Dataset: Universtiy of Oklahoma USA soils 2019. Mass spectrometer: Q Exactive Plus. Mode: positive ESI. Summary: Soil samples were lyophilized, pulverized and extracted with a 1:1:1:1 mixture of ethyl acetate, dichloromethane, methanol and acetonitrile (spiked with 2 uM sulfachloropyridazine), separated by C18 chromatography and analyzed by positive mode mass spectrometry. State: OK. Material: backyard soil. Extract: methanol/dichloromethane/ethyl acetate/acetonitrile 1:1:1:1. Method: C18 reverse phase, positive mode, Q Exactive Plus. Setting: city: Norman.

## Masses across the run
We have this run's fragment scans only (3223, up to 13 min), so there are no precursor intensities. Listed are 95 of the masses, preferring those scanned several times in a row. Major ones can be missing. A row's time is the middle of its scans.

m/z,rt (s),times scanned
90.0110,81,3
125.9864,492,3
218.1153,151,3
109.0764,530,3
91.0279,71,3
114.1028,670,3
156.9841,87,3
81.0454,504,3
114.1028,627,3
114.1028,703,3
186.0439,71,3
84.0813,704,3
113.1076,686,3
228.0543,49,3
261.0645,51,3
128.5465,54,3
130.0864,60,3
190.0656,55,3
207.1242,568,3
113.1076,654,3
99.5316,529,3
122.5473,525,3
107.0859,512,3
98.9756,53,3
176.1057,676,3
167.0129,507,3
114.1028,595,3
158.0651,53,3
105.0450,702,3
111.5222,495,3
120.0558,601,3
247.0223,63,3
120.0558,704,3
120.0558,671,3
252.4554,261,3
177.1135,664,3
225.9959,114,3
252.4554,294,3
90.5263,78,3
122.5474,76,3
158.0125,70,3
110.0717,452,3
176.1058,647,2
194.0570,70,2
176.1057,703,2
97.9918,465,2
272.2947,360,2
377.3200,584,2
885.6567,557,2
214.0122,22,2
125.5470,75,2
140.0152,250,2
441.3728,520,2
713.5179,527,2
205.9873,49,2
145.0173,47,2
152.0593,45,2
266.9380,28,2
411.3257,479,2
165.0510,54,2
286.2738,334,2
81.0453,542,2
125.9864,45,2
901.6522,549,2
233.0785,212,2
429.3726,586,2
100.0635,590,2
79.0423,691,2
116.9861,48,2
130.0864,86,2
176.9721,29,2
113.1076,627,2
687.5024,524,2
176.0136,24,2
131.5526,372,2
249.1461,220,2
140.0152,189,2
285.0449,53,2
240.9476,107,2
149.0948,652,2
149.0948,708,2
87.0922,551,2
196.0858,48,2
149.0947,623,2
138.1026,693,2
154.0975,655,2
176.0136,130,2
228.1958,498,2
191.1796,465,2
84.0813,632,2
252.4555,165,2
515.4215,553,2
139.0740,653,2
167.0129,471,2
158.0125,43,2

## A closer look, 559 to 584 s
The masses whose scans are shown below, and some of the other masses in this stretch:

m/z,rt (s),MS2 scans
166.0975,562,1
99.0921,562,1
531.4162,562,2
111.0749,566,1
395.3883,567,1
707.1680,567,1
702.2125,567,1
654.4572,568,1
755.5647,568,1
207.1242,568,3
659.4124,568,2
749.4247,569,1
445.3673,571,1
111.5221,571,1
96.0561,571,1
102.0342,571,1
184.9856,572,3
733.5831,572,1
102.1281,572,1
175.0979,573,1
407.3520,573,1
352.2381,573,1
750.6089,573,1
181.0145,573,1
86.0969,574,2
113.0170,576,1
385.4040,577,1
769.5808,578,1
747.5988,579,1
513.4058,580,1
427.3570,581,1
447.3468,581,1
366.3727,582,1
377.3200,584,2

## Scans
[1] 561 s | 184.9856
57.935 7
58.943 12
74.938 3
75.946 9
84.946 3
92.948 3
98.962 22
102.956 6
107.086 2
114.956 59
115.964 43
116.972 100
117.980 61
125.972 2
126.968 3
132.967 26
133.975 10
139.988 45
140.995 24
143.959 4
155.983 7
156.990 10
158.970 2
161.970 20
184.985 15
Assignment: Likely inorganic or metal-containing ion.

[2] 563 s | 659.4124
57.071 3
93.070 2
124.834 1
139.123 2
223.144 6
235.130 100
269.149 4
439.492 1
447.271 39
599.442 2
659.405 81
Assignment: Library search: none. Tentative formulas, best first: C33H59N2O11+, score 0.13.

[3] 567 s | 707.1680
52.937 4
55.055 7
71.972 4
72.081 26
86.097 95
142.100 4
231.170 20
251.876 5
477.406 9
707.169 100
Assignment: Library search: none. No confident formula. By mass alone: 86.097 C5H12N+, 72.081 C4H10N+. Possible markers: 86.097 (leucine or isoleucine immonium).

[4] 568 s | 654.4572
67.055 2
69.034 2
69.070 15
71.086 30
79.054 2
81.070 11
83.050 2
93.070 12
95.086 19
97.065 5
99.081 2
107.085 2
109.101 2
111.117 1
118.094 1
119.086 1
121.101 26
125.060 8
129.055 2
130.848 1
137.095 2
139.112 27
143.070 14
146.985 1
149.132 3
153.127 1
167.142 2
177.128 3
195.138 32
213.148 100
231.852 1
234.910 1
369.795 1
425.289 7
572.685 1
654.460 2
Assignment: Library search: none. No confident formula. By mass alone: 139.112 C9H15O+, 125.060 C7H9O2+, 121.101 C9H13+, 97.065 C6H9O+, 95.086 C7H11+, 93.070 C7H9+, 81.070 C6H9+, 71.086 C5H11+, 69.070 C5H9+.

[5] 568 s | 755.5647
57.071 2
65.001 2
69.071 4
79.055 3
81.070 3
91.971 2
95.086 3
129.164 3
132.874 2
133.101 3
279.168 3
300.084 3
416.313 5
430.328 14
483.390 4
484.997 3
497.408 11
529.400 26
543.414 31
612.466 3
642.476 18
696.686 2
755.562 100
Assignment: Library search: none. No confident formula. By mass alone: 129.164 C9H21+, 95.086 C7H11+, 81.070 C6H9+, 79.055 C6H7+.

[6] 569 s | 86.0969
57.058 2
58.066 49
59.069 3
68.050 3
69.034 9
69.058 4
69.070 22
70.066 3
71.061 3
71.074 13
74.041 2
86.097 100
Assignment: Ion C5H12N+, likely [M+H]+ of C5H11N; structure open.
Structure candidates for C5H11N [M+H]+, most likely first: pentan-3-imine, CCC(=N)CC 0.06 | pentan-2-imine, CCCC(C)=N 0.04 | none of these 0.90
Peak assignments: 58.066 C3H8N+ loss of C2H4 | 69.070 C5H9+ loss of NH3 | 70.066 C4H8N+ loss of CH4 | 86.097 C5H12N+ (precursor)

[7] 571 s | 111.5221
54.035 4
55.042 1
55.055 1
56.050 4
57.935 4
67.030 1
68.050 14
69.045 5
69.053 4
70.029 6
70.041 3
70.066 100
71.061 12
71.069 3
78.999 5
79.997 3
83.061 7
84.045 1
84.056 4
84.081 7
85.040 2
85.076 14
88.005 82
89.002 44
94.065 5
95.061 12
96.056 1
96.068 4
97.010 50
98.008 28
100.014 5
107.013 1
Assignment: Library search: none. No confident formula.

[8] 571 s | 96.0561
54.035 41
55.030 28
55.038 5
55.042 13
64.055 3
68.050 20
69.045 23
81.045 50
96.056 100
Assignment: Best ion formula, uncertain: C4H6N3+.
Structure candidates for C4H5N3 [M+H]+, most likely first: 2-aminopyrimidine, Nc1ncccn1 0.14 | none of these 0.86
Peak assignments: 54.035 C3H4N+ loss of CH2N2 | 55.030 C2H3N2+ loss of C2H3N | 69.045 C3H5N2+ loss of HCN | 96.056 C4H6N3+ (precursor)

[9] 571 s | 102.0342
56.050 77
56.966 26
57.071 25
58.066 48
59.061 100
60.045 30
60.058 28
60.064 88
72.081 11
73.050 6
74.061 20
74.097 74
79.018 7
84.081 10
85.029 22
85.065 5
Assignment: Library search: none. No confident formula.

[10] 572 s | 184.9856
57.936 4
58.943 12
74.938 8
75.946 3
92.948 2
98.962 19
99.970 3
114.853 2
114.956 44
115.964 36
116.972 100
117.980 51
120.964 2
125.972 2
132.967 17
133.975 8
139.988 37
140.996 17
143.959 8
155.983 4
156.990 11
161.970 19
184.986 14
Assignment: Likely inorganic or metal-containing ion.

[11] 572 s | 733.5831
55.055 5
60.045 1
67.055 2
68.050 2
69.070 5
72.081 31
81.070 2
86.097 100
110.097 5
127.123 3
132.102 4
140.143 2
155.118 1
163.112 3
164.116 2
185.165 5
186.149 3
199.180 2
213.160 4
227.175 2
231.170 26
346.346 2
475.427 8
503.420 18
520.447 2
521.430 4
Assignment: Ion C42H77N4O6+, likely [M+H]+ of C42H76N4O6; structure open.
Peak assignments: 55.055 C4H7+ | 69.070 C5H9+ | 72.081 C4H10N+ | 86.097 C5H12N+ | 110.097 C7H12N+ | 185.165 C10H21N2O+ | 231.170 C11H23N2O3+ | 475.427 C30H55N2O2+ | 503.420 C31H55N2O3+

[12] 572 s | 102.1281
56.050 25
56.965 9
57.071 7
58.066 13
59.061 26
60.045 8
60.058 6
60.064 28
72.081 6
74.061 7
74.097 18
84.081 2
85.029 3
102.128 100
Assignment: Composition C6H16N+; not identified further.

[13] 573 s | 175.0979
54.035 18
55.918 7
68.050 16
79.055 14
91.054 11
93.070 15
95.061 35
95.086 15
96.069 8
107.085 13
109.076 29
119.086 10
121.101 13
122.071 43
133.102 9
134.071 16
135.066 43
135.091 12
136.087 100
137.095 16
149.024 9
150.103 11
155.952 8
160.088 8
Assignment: Composition C9H11N4+; not identified further. A better scan would help confirm this.
Peak assignments: 54.035 C3H4N+ loss of C6H7N3 | 68.050 C4H6N+ loss of C5H5N3 | 79.055 C6H7+ loss of C3H4N4 | 91.054 C7H7+ loss of C2H4N4 | 93.070 C7H9+ loss of C2H2N4 | 95.061 C5H7N2+ loss of C4H4N2 | 109.076 C6H9N2+ loss of C3H2N2 | 122.071 C6H8N3+ loss of C3H3N | 134.071 C7H8N3+ loss of C2H3N | 135.066 C6H7N4+ loss of C3H4 | 135.091 C8H11N2+ loss of CN2 | 136.087 C7H10N3+ loss of C2HN

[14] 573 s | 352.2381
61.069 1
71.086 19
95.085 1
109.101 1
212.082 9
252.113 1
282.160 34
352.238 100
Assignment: CCC(C)(C)c1cc(-n2nc3ccccc3n2)c(O)c(C(C)(C)CC)c1; C22H29N3O, [M+H]+. No standard was run.

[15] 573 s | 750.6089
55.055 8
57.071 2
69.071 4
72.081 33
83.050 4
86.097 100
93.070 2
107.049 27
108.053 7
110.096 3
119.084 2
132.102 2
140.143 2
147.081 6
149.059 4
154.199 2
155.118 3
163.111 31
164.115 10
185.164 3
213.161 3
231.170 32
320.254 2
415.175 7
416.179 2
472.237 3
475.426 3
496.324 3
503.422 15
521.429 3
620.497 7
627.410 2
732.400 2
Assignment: Comes out with scan 11, and together they fit one molecule, C42H76N4O6, as [M+H]+ there and [M+NH4]+ here. Without that clue: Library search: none. No confident formula. By mass alone: 107.049 C7H7O+, 86.097 C5H12N+, 72.081 C4H10N+. Possible markers: 86.097 (leucine or isoleucine immonium).

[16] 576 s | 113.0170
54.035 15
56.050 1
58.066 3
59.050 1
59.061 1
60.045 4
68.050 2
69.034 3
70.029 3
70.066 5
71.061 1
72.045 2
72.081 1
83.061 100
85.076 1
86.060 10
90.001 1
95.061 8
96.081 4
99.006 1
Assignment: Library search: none. No confident formula.

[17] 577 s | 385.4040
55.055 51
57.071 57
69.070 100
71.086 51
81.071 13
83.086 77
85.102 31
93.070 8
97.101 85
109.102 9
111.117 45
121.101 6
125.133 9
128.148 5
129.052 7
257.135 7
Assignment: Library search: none. Tentative formulas, best first: C25H53O2+, score 0.84. If right, neutral C25H52O2, [M+H]+. If C25H53O2+: assigned product ions: 125.133 C9H17+, 111.117 C8H15+, 109.102 C8H13+, 97.101 C7H13+, 85.102 C6H13+, 83.086 C6H11+, 81.071 C6H9+, 71.086 C5H11+, 69.070 C5H9+, 57.071 C4H9+, 55.055 C4H7+.

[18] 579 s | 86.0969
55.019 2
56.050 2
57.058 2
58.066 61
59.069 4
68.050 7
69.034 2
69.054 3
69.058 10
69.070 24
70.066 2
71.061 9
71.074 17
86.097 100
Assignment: Ion C5H12N+, likely [M+H]+ of C5H11N; structure open. Likely class: Organonitrogen compounds.
Structure candidates for C5H11N [M+H]+, most likely first: pentan-3-imine, CCC(=N)CC 0.06 | pentan-2-imine, CCCC(C)=N 0.04 | none of these 0.90
Peak assignments: 58.066 C3H8N+ loss of C2H4 | 69.070 C5H9+ loss of NH3 | 70.066 C4H8N+ loss of CH4 | 86.097 C5H12N+ (precursor)

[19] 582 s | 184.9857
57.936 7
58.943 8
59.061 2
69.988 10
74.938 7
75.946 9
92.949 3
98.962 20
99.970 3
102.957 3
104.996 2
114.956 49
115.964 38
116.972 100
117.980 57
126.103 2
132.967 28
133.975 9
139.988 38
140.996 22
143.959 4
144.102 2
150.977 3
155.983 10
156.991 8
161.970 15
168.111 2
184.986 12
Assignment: Likely inorganic or metal-containing ion.

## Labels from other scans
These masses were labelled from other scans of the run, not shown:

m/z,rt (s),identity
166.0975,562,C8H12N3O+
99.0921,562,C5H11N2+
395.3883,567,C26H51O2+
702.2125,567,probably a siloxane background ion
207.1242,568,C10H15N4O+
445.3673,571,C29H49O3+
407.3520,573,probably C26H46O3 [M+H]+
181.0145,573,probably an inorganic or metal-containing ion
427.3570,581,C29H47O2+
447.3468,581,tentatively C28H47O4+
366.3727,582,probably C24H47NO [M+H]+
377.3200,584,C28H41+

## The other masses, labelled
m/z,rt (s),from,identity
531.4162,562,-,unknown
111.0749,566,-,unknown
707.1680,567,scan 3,unknown
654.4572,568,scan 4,unknown
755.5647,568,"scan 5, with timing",probably [M+Na]+ of the molecule that gives 733.5831 (C42H76N4O6)
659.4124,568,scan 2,unknown
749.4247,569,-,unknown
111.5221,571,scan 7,unknown
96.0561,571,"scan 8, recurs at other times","tentatively C4H6N3+ (perhaps background, or a peak's tail)"
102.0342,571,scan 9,unknown
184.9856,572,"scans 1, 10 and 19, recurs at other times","probably an inorganic or metal-containing ion (perhaps background, or a peak's tail)"
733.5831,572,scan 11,probably C42H76N4O6 [M+H]+
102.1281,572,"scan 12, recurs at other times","probably C6H16N+ (perhaps background, or a peak's tail)"
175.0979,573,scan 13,probably C9H11N4+
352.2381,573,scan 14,"likely CCC(C)(C)c1cc(-n2nc3ccccc3n2)c(O)c(C(C)(C)CC)c1, C22H29N3O [M+H]+, usually a lab contaminant"
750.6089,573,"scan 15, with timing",probably [M+NH4]+ of the molecule that gives 733.5831 (C42H76N4O6)
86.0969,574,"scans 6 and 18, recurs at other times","probably C5H11N [M+H]+ (perhaps background, or a peak's tail)"
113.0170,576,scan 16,unknown
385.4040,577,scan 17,unknown
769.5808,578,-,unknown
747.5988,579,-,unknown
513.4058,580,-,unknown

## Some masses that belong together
- At 572 s, 3 masses probably come from one molecule, C42H76N4O6: 733.5831 [M+H]+, 755.5647 [M+Na]+ and 750.6089 [M+NH4]+.